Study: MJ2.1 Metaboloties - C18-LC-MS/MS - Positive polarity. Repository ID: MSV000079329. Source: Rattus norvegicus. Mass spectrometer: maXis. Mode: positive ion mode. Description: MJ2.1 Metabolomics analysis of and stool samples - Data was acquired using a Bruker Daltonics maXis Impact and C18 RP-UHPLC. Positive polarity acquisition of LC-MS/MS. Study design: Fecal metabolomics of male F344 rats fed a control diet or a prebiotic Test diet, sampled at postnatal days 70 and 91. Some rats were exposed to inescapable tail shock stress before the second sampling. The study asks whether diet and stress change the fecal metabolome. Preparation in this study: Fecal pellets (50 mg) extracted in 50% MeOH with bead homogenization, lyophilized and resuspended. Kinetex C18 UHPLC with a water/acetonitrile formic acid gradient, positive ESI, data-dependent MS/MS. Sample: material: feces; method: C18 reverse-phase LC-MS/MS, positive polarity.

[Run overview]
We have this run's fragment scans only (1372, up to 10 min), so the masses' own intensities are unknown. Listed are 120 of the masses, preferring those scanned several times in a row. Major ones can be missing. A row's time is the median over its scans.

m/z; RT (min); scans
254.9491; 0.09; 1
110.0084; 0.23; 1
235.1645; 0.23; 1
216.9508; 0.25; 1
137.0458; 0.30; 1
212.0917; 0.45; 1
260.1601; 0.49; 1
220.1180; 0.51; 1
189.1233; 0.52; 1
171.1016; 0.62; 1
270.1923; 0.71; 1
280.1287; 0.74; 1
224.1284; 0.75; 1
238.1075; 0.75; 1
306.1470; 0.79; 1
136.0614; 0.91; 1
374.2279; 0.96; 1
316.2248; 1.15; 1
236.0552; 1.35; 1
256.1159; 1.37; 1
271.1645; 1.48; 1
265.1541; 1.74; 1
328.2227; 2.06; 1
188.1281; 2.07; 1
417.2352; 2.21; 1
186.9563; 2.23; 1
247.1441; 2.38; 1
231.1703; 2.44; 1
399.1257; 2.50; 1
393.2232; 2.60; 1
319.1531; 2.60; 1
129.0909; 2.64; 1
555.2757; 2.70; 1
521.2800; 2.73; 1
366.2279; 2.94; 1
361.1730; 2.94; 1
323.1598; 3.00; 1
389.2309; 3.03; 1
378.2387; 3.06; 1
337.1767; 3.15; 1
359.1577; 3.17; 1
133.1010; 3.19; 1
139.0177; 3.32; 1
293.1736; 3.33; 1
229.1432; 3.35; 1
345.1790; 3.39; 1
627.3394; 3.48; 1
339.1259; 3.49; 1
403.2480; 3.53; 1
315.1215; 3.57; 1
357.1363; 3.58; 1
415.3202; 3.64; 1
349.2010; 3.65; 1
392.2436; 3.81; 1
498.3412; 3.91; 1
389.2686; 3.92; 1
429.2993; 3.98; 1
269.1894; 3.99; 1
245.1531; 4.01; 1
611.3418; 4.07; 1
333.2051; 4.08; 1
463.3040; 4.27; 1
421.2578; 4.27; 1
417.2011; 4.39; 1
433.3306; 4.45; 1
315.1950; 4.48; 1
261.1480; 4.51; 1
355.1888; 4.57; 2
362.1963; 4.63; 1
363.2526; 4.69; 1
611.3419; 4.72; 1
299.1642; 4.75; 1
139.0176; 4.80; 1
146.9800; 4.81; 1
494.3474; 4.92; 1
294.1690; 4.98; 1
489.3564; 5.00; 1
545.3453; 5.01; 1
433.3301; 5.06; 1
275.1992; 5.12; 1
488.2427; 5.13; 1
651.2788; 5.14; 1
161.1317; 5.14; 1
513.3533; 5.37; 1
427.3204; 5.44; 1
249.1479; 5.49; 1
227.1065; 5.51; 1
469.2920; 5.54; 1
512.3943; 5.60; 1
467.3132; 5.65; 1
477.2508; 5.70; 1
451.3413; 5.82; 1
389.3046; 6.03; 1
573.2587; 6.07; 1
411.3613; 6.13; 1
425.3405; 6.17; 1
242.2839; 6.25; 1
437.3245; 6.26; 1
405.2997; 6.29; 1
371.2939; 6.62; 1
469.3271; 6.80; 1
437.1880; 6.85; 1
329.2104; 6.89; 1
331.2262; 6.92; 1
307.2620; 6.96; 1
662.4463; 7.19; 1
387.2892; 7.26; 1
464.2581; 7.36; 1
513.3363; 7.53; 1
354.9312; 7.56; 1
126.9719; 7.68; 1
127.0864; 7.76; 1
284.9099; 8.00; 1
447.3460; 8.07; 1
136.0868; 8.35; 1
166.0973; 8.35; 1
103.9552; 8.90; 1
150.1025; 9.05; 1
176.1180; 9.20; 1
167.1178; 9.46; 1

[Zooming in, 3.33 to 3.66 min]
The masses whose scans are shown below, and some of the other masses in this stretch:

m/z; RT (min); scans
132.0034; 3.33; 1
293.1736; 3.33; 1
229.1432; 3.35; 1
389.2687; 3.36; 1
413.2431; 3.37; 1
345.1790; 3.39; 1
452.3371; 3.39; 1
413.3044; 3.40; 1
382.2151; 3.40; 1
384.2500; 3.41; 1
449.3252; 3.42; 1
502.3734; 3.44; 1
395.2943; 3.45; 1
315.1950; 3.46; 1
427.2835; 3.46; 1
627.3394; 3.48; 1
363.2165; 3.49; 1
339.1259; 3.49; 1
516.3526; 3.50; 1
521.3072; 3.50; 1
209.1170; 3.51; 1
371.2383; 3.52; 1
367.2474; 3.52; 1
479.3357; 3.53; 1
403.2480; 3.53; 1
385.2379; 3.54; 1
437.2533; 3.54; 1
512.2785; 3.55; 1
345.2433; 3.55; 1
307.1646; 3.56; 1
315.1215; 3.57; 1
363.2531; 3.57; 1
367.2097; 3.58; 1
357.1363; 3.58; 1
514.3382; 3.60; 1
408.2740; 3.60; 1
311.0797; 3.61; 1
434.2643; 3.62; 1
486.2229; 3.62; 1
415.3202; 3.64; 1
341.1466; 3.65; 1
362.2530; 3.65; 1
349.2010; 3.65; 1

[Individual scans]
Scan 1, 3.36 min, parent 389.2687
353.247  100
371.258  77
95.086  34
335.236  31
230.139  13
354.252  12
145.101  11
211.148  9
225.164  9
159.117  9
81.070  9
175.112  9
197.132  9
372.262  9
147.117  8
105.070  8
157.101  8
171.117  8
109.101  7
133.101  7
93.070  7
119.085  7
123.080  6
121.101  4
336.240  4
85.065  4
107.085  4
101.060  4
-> Composition C24H37O4+; not identified further. Class: Steroids and steroid derivatives.
Fragment ions:
  81.070 = C6H9+
  93.070 = C7H9+
  95.086 = C7H11+
  105.070 = C8H9+
  109.101 = C8H13+
  119.085 = C9H11+
  123.080 = C8H11O+
  133.101 = C10H13+
  145.101 = C11H13+
  147.117 = C11H15+
  157.101 = C12H13+
  159.117 = C12H15+
  171.117 = C13H15+
  175.112 = C12H15O+
  197.132 = C15H17+
  211.148 = C16H19+
  225.164 = C17H21+
  335.236 = C24H31O+ loss of 3 H2O
  353.247 = C24H33O2+ loss of 2 H2O
  371.258 = C24H35O3+ loss of H2O

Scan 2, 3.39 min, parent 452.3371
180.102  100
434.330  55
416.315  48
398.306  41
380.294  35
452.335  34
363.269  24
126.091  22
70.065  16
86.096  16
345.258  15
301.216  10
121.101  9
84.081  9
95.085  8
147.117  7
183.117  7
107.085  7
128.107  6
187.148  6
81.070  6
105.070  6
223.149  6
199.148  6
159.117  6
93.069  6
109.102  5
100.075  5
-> Likely formula C26H45NO5 ([M+H]+, ion C26H46NO5+).
Fragment ions:
  70.065 = C4H8N+
  81.070 = C6H9+
  84.081 = C5H10N+
  86.096 = C5H12N+
  93.069 = C7H9+
  95.085 = C7H11+
  100.075 = C5H10NO+
  105.070 = C8H9+
  107.085 = C8H11+
  109.102 = C8H13+
  121.101 = C9H13+
  126.091 = C7H12NO+
  128.107 = C7H14NO+
  147.117 = C11H15+
  159.117 = C12H15+
  180.102 = C10H14NO2+
  183.117 = C14H15+
  187.148 = C14H19+
  199.148 = C15H19+
  223.149 = C17H19+
  363.269 = C26H35O+
  380.294 = C26H38NO+
  398.306 = C26H40NO2+ loss of 3 H2O
  416.315 = C26H42NO3+ loss of 2 H2O
  452.335 = precursor

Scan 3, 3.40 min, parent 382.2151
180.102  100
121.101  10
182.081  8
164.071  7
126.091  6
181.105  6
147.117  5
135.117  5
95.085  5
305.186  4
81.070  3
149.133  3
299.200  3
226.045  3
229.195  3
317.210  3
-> Fragments with one fitting formula: 126.091 C7H12NO+, 121.101 C9H13+. Tentative formulas, best first: C19H32N3O3S+ 0.45.

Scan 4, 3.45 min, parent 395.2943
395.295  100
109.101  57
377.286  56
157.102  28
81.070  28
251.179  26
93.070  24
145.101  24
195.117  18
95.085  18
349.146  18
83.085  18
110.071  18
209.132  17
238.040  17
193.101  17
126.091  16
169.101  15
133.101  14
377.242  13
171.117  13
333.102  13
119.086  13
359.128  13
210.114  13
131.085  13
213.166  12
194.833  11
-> Composition C27H39O2+; not identified further.
Fragment ions:
  81.070 = C6H9+
  83.085 = C6H11+
  93.070 = C7H9+
  95.085 = C7H11+
  109.101 = C8H13+
  119.086 = C9H11+
  131.085 = C10H11+
  133.101 = C10H13+
  145.101 = C11H13+
  157.102 = C12H13+
  169.101 = C13H13+
  171.117 = C13H15+
  193.101 = C15H13+
  195.117 = C15H15+
  209.132 = C16H17+
  251.179 = C19H23+
  395.295 = precursor
Possible structures (probability):
  0.19 Calcipotriol, C=C1C(=CC=C2CCCC3(C)C2CCC3C(C)C=CC(O)C2CC2)CC(O)CC1O as [M+H-H2O]+
  0.11 CC(CCC(=O)C(C)(C)O)C1CCC2C3=CC=C4CC(O)CC(O)C4(C)C3CCC21C as [M+H-2H2O]+
  0.05 Cryptogenin, CC(CO)CCC(=O)C(C)C1C(=O)CC2C3CC=C4CC(O)CCC4(C)C3CCC21C as [M+H-2H2O]+
  0.65 none of these

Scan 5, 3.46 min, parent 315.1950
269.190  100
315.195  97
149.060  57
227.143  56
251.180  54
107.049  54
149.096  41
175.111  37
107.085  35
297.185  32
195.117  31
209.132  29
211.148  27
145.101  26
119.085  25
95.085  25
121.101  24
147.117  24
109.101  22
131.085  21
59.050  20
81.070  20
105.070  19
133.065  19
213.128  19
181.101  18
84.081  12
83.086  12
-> Neutral losses: H2O to 297.185, CH2O2 to 269.190, CH2O2 + H2O to 251.180. Fragments with one fitting formula: 147.117 C11H15+, 145.101 C11H13+, 131.085 C10H11+, 121.101 C9H13+, 119.085 C9H11+, 109.101 C8H13+, 107.085 C8H11+, 107.049 C7H7O+, 105.070 C8H9+, 95.085 C7H11+, 84.081 C5H10N+, 83.086 C6H11+, 81.070 C6H9+, 59.050 C3H7O+.

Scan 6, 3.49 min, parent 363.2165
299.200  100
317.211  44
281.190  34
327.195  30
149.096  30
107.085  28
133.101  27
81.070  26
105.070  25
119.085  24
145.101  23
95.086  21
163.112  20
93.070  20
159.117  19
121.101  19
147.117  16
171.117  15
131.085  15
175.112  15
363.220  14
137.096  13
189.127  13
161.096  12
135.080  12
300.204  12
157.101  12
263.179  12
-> Likely formula C21H30O5 ([M+H]+, ion C21H31O5+).
Fragment ions:
  81.070 = C6H9+
  93.070 = C7H9+
  95.086 = C7H11+
  105.070 = C8H9+
  107.085 = C8H11+
  119.085 = C9H11+
  121.101 = C9H13+
  131.085 = C10H11+
  133.101 = C10H13+
  135.080 = C9H11O+
  137.096 = C9H13O+
  145.101 = C11H13+
  147.117 = C11H15+
  149.096 = C10H13O+
  157.101 = C12H13+
  159.117 = C12H15+
  161.096 = C11H13O+
  163.112 = C11H15O+
  171.117 = C13H15+
  175.112 = C12H15O+
  189.127 = C13H17O+
  263.179 = C20H23+
  281.190 = C20H25O+
  299.200 = C20H27O2+ loss of CH2O2 + H2O
  317.211 = C20H29O3+ loss of CH2O2
  327.195 = C21H27O3+ loss of 2 H2O
  363.220 = precursor

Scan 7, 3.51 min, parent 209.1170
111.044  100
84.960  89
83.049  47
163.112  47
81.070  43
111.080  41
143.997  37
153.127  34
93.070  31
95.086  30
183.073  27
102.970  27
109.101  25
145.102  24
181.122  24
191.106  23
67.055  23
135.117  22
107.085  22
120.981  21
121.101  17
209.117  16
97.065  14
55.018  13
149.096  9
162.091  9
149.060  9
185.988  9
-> Composition C12H17O3+; not identified further.
Fragment ions:
  55.018 = C3H3O+
  67.055 = C5H7+
  81.070 = C6H9+
  83.049 = C5H7O+
  93.070 = C7H9+
  95.086 = C7H11+
  97.065 = C6H9O+
  107.085 = C8H11+
  109.101 = C8H13+
  111.044 = C6H7O2+ loss of C6H10O
  111.080 = C7H11O+ loss of C5H6O2
  121.101 = C9H13+ loss of C3H4O3
  135.117 = C10H15+ loss of C2H2O3
  145.102 = C11H13+ loss of CH2O2 + H2O
  149.060 = C9H9O2+ loss of C3H8O
  149.096 = C10H13O+ loss of C2H4O2
  153.127 = C10H17O+ loss of C2O2
  163.112 = C11H15O+ loss of CH2O2
  181.122 = C11H17O2+ loss of CO
  191.106 = C12H15O2+ loss of H2O
  209.117 = precursor

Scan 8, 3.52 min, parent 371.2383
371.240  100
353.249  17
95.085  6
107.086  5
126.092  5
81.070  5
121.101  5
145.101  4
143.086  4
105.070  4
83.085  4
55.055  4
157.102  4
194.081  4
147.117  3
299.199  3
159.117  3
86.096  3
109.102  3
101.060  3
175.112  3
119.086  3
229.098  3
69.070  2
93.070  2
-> Fragments with one fitting formula: 159.117 C12H15+, 157.102 C12H13+, 147.117 C11H15+, 145.101 C11H13+, 143.086 C11H11+, 126.092 C7H12NO+, 121.101 C9H13+, 119.086 C9H11+, 109.102 C8H13+, 107.086 C8H11+, 105.070 C8H9+, 101.060 C5H9O2+, 95.085 C7H11+, 93.070 C7H9+, 86.096 C5H12N+, 83.085 C6H11+, 81.070 C6H9+, 69.070 C5H9+, 55.055 C4H7+. Possible markers: 86.096 (leucine or isoleucine immonium).

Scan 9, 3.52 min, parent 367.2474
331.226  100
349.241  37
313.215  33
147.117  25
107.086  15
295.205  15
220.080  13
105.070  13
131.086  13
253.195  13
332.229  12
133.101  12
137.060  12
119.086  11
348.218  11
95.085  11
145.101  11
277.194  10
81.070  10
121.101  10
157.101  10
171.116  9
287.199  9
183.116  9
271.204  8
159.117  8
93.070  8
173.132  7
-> Likely formula C21H34O5 ([M+H]+, ion C21H35O5+). Class: Steroids and steroid derivatives.
Fragment ions:
  81.070 = C6H9+
  93.070 = C7H9+
  95.085 = C7H11+
  105.070 = C8H9+
  107.086 = C8H11+
  119.086 = C9H11+
  121.101 = C9H13+
  131.086 = C10H11+
  133.101 = C10H13+
  137.060 = C8H9O2+
  145.101 = C11H13+
  147.117 = C11H15+
  157.101 = C12H13+
  159.117 = C12H15+
  171.116 = C13H15+
  173.132 = C13H17+
  183.116 = C14H15+
  253.195 = C19H25+
  277.194 = C21H25+
  295.205 = C21H27O+
  313.215 = C21H29O2+ loss of 3 H2O
  331.226 = C21H31O3+ loss of 2 H2O
Possible structures for C21H34O5 [M+H]+ (probability):
  0.19 Cortolone, CC12CCC(O)CC1CCC1C2C(=O)CC2(C)C1CCC2(O)C(O)CO
  0.03 CC12CC(=O)C3C(CCC4C(O)C(O)CCC43C)C1CCC2C(O)CO (in silico)
  0.78 none of these

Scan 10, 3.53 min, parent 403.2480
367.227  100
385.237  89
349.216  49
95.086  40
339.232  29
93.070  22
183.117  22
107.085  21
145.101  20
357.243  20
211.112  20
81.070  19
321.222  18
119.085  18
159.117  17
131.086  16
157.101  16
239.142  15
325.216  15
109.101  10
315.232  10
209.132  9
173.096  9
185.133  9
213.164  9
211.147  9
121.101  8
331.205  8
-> Composition C24H35O5+; not identified further.
Fragment ions:
  81.070 = C6H9+
  93.070 = C7H9+
  95.086 = C7H11+
  107.085 = C8H11+
  109.101 = C8H13+
  119.085 = C9H11+
  121.101 = C9H13+
  131.086 = C10H11+
  145.101 = C11H13+
  157.101 = C12H13+
  159.117 = C12H15+
  173.096 = C12H13O+
  183.117 = C14H15+
  185.133 = C14H17+
  209.132 = C16H17+
  211.112 = C15H15O+
  211.147 = C16H19+
  213.164 = C16H21+
  239.142 = C17H19O+
  315.232 = C21H31O2+ loss of C3H4O3
  321.222 = C23H29O+
  325.216 = C22H29O2+ loss of C2H6O3
  331.205 = C24H27O+
  339.232 = C23H31O2+ loss of CH2O2 + H2O
  349.216 = C24H29O2+ loss of 3 H2O
  357.243 = C23H33O3+ loss of CH2O2
  367.227 = C24H31O3+ loss of 2 H2O
  385.237 = C24H33O4+ loss of H2O

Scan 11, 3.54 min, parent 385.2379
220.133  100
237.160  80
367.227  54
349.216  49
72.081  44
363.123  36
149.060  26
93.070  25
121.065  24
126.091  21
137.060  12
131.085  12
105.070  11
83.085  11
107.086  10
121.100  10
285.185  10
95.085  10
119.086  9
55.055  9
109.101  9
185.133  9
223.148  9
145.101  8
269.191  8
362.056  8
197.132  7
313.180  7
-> Tentative composition C24H33O4+. This scan alone may not settle the call.

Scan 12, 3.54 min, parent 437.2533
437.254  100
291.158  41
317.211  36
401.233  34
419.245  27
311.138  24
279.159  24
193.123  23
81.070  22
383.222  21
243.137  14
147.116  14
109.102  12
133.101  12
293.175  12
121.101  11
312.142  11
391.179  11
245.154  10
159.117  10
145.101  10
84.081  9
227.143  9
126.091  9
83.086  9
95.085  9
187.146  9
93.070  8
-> Level 4: C24H37O7+.
Fragment ions:
  81.070 = C6H9+
  83.086 = C6H11+
  93.070 = C7H9+
  95.085 = C7H11+
  109.102 = C8H13+
  121.101 = C9H13+
  133.101 = C10H13+
  145.101 = C11H13+
  147.116 = C11H15+
  159.117 = C12H15+
  193.123 = C12H17O2+
  227.143 = C16H19O+
  243.137 = C16H19O2+
  245.154 = C16H21O2+
  279.159 = C16H23O4+
  291.158 = C17H23O4+
  293.175 = C17H25O4+
  317.211 = C20H29O3+
  383.222 = C24H31O4+ loss of 3 H2O
  401.233 = C24H33O5+ loss of 2 H2O
  437.254 = precursor

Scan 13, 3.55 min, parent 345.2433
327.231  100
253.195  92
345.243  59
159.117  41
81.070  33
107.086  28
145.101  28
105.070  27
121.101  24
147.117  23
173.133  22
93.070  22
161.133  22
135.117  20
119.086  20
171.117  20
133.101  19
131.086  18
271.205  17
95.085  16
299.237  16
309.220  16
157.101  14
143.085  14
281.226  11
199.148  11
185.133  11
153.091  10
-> Composition C22H33O3+; not identified further.
Fragment ions:
  81.070 = C6H9+
  93.070 = C7H9+
  95.085 = C7H11+
  105.070 = C8H9+
  107.086 = C8H11+
  119.086 = C9H11+
  121.101 = C9H13+
  131.086 = C10H11+
  133.101 = C10H13+
  135.117 = C10H15+
  143.085 = C11H11+
  145.101 = C11H13+
  147.117 = C11H15+
  153.091 = C9H13O2+
  157.101 = C12H13+
  159.117 = C12H15+
  161.133 = C12H17+
  171.117 = C13H15+
  173.133 = C13H17+
  185.133 = C14H17+
  199.148 = C15H19+
  253.195 = C19H25+ loss of C3H8O3
  271.205 = C19H27O+ loss of C3H6O2
  281.226 = C21H29+ loss of CH2O2 + H2O
  299.237 = C21H31O+ loss of CH2O2
  309.220 = C22H29O+ loss of 2 H2O
  327.231 = C22H31O2+ loss of H2O
  345.243 = precursor

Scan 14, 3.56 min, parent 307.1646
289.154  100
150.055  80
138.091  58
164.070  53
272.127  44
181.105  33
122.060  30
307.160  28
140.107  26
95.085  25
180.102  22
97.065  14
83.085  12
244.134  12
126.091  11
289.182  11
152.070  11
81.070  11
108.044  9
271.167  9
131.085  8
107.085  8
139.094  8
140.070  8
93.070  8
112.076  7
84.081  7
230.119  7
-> Composition C16H23N2O4+; not identified further.
Fragment ions:
  81.070 = C6H9+
  83.085 = C6H11+
  84.081 = C5H10N+
  93.070 = C7H9+
  95.085 = C7H11+
  97.065 = C6H9O+
  107.085 = C8H11+
  108.044 = C6H6NO+
  112.076 = C6H10NO+
  122.060 = C7H8NO+
  126.091 = C7H12NO+
  131.085 = C10H11+
  138.091 = C8H12NO+
  140.070 = C7H10NO2+
  140.107 = C8H14NO+
  150.055 = C8H8NO2+
  152.070 = C8H10NO2+
  164.070 = C9H10NO2+
  180.102 = C10H14NO2+
  244.134 = C15H18NO2+ loss of CH5NO2
  272.127 = C16H18NO3+ loss of H2O + NH3
  289.154 = C16H21N2O3+ loss of H2O

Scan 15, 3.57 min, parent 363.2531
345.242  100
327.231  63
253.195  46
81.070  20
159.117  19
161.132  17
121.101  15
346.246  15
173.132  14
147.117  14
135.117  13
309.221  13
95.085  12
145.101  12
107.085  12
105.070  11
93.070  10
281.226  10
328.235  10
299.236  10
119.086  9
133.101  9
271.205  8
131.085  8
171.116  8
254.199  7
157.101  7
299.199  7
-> Level 3: related to the [M+H-H2O]+ ion of aphidicolin, CC1(CO)C(O)CCC2(C)C1CCC1CC3CC12CCC3(O)CO, with +C2H2O (+42.0106 Da). (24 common, 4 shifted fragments) That gives C22H35O4+. The scaffold is a hypothesis.
Fragment ions:
  81.070 = C6H9+
  93.070 = C7H9+
  95.085 = C7H11+
  105.070 = C8H9+
  107.085 = C8H11+
  119.086 = C9H11+
  121.101 = C9H13+
  131.085 = C10H11+
  133.101 = C10H13+
  135.117 = C10H15+
  145.101 = C11H13+
  147.117 = C11H15+
  157.101 = C12H13+
  159.117 = C12H15+
  161.132 = C12H17+
  171.116 = C13H15+
  173.132 = C13H17+
  299.236 = C21H31O+ loss of CH2O2 + H2O
  309.221 = C22H29O+ loss of 3 H2O
  327.231 = C22H31O2+ loss of 2 H2O
  345.242 = C22H33O3+ loss of H2O

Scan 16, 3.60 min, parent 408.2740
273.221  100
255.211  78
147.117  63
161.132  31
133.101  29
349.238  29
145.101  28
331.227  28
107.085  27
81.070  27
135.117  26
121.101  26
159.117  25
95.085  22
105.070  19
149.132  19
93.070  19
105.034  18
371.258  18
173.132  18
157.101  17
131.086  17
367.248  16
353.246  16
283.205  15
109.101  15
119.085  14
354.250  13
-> Likely formula C23H34O5 ([M+NH4]+, ion C23H38NO5+).
Fragment ions:
  81.070 = C6H9+
  93.070 = C7H9+
  95.085 = C7H11+
  105.034 = C7H5O+
  105.070 = C8H9+
  107.085 = C8H11+
  109.101 = C8H13+
  119.085 = C9H11+
  121.101 = C9H13+
  131.086 = C10H11+
  133.101 = C10H13+
  135.117 = C10H15+
  145.101 = C11H13+
  147.117 = C11H15+
  149.132 = C11H17+
  157.101 = C12H13+
  159.117 = C12H15+
  161.132 = C12H17+
  173.132 = C13H17+
  255.211 = C19H27+
  273.221 = C19H29O+
  283.205 = C20H27O+
  331.227 = C21H31O3+ loss of C2H7NO2
  349.238 = C21H33O4+ loss of C2H5NO
  367.248 = C21H35O5+ loss of C2H3N

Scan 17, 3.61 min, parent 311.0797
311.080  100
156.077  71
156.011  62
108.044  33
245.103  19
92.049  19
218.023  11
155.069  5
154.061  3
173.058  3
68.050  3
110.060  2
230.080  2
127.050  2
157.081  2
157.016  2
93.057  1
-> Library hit: Sulfadimethoxine; C12H14N4O4S; [M+H]+; COc1cc(NS(=O)(=O)c2ccc(N)cc2)nc(OC)n1. Alternative with the same formula: Sulfadoxine (COc1ncnc(NS(=O)(=O)c2ccc(N)cc2)c1OC).
Fragment ions:
  92.049 = C6H6N+
  108.044 = C6H6NO+
  110.060 = C6H8NO+
  127.050 = C5H7N2O2+
  154.061 = C6H8N3O2+
  156.011 = C6H6NO2S+
  156.077 = C6H10N3O2+
  218.023 = C6H8N3O4S+ loss of C6H7N
  245.103 = C12H13N4O2+ loss of H2O2S
  311.080 = precursor

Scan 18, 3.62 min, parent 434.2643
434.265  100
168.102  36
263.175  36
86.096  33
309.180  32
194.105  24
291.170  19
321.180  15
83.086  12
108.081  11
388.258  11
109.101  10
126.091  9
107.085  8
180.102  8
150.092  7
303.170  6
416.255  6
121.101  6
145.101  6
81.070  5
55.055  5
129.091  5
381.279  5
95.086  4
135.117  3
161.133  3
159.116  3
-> Composition C23H36N3O5+; not identified further.
Fragment ions:
  55.055 = C4H7+
  81.070 = C6H9+
  83.086 = C6H11+
  86.096 = C5H12N+
  95.086 = C7H11+
  107.085 = C8H11+
  108.081 = C7H10N+
  109.101 = C8H13+
  121.101 = C9H13+
  126.091 = C7H12NO+
  129.091 = C7H13O2+
  135.117 = C10H15+
  145.101 = C11H13+
  150.092 = C9H12NO+
  159.116 = C12H15+
  161.133 = C12H17+
  168.102 = C9H14NO2+
  180.102 = C10H14NO2+
  194.105 = C10H14N2O2+•
  263.175 = C15H23N2O2+
  291.170 = C16H23N2O3+
  303.170 = C17H23N2O3+
  309.180 = C16H25N2O4+
  321.180 = C17H25N2O4+
  388.258 = C22H34N3O3+ loss of CH2O2
  416.255 = C23H34N3O4+ loss of H2O
  434.265 = precursor

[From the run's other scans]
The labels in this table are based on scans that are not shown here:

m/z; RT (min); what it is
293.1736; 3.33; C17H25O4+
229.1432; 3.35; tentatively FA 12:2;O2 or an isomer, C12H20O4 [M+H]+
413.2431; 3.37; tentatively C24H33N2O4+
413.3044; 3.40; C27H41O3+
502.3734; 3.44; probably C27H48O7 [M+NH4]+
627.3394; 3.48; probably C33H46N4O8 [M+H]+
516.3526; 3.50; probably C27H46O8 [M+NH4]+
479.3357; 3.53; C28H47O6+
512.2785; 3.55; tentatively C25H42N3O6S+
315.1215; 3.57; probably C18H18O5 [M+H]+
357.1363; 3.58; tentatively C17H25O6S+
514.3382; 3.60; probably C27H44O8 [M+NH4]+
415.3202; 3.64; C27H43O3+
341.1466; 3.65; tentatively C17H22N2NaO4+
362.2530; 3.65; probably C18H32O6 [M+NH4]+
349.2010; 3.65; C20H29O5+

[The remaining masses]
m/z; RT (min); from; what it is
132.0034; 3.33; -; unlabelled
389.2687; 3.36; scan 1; C24H37O4+
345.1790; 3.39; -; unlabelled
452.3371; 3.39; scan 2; probably C26H45NO5 [M+H]+
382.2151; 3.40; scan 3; unlabelled
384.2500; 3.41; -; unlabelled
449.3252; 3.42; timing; probably [M+H-2H2O]+ of the molecule that gives 502.3734 (C27H48O7)
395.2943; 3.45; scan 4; C27H39O2+
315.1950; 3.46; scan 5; unlabelled
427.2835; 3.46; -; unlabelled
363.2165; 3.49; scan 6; probably C21H30O5 [M+H]+
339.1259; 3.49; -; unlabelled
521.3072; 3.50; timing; probably [M+Na]+ of the molecule that gives 516.3526 (C27H46O8)
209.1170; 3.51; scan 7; C12H17O3+
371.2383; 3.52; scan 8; unlabelled
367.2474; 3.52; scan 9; probably C21H34O5 [M+H]+
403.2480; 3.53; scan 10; C24H35O5+
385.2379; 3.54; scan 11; tentatively C24H33O4+
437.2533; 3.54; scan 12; C24H37O7+
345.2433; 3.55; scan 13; C22H33O3+
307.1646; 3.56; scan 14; C16H23N2O4+
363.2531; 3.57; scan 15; C22H35O4+
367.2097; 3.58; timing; probably [M+Na]+ of the molecule that gives 362.2530 (C18H32O6)
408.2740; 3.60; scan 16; probably C23H34O5 [M+NH4]+
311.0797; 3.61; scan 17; putatively Sulfadimethoxine or an isomer, C12H14N4O4S [M+H]+, often an added standard
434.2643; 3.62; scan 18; C23H36N3O5+
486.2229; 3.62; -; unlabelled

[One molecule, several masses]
- At 3.44 min, 2 masses probably come from one molecule, C27H48O7: 502.3734 [M+NH4]+ and 449.3252 [M+H-2H2O]+.
- At 3.50 min, 2 masses probably come from one molecule, C27H46O8: 516.3526 [M+NH4]+ and 521.3072 [M+Na]+.
- At 3.65 min, 2 masses probably come from one molecule, C18H32O6: 362.2530 [M+NH4]+ and 367.2097 [M+Na]+.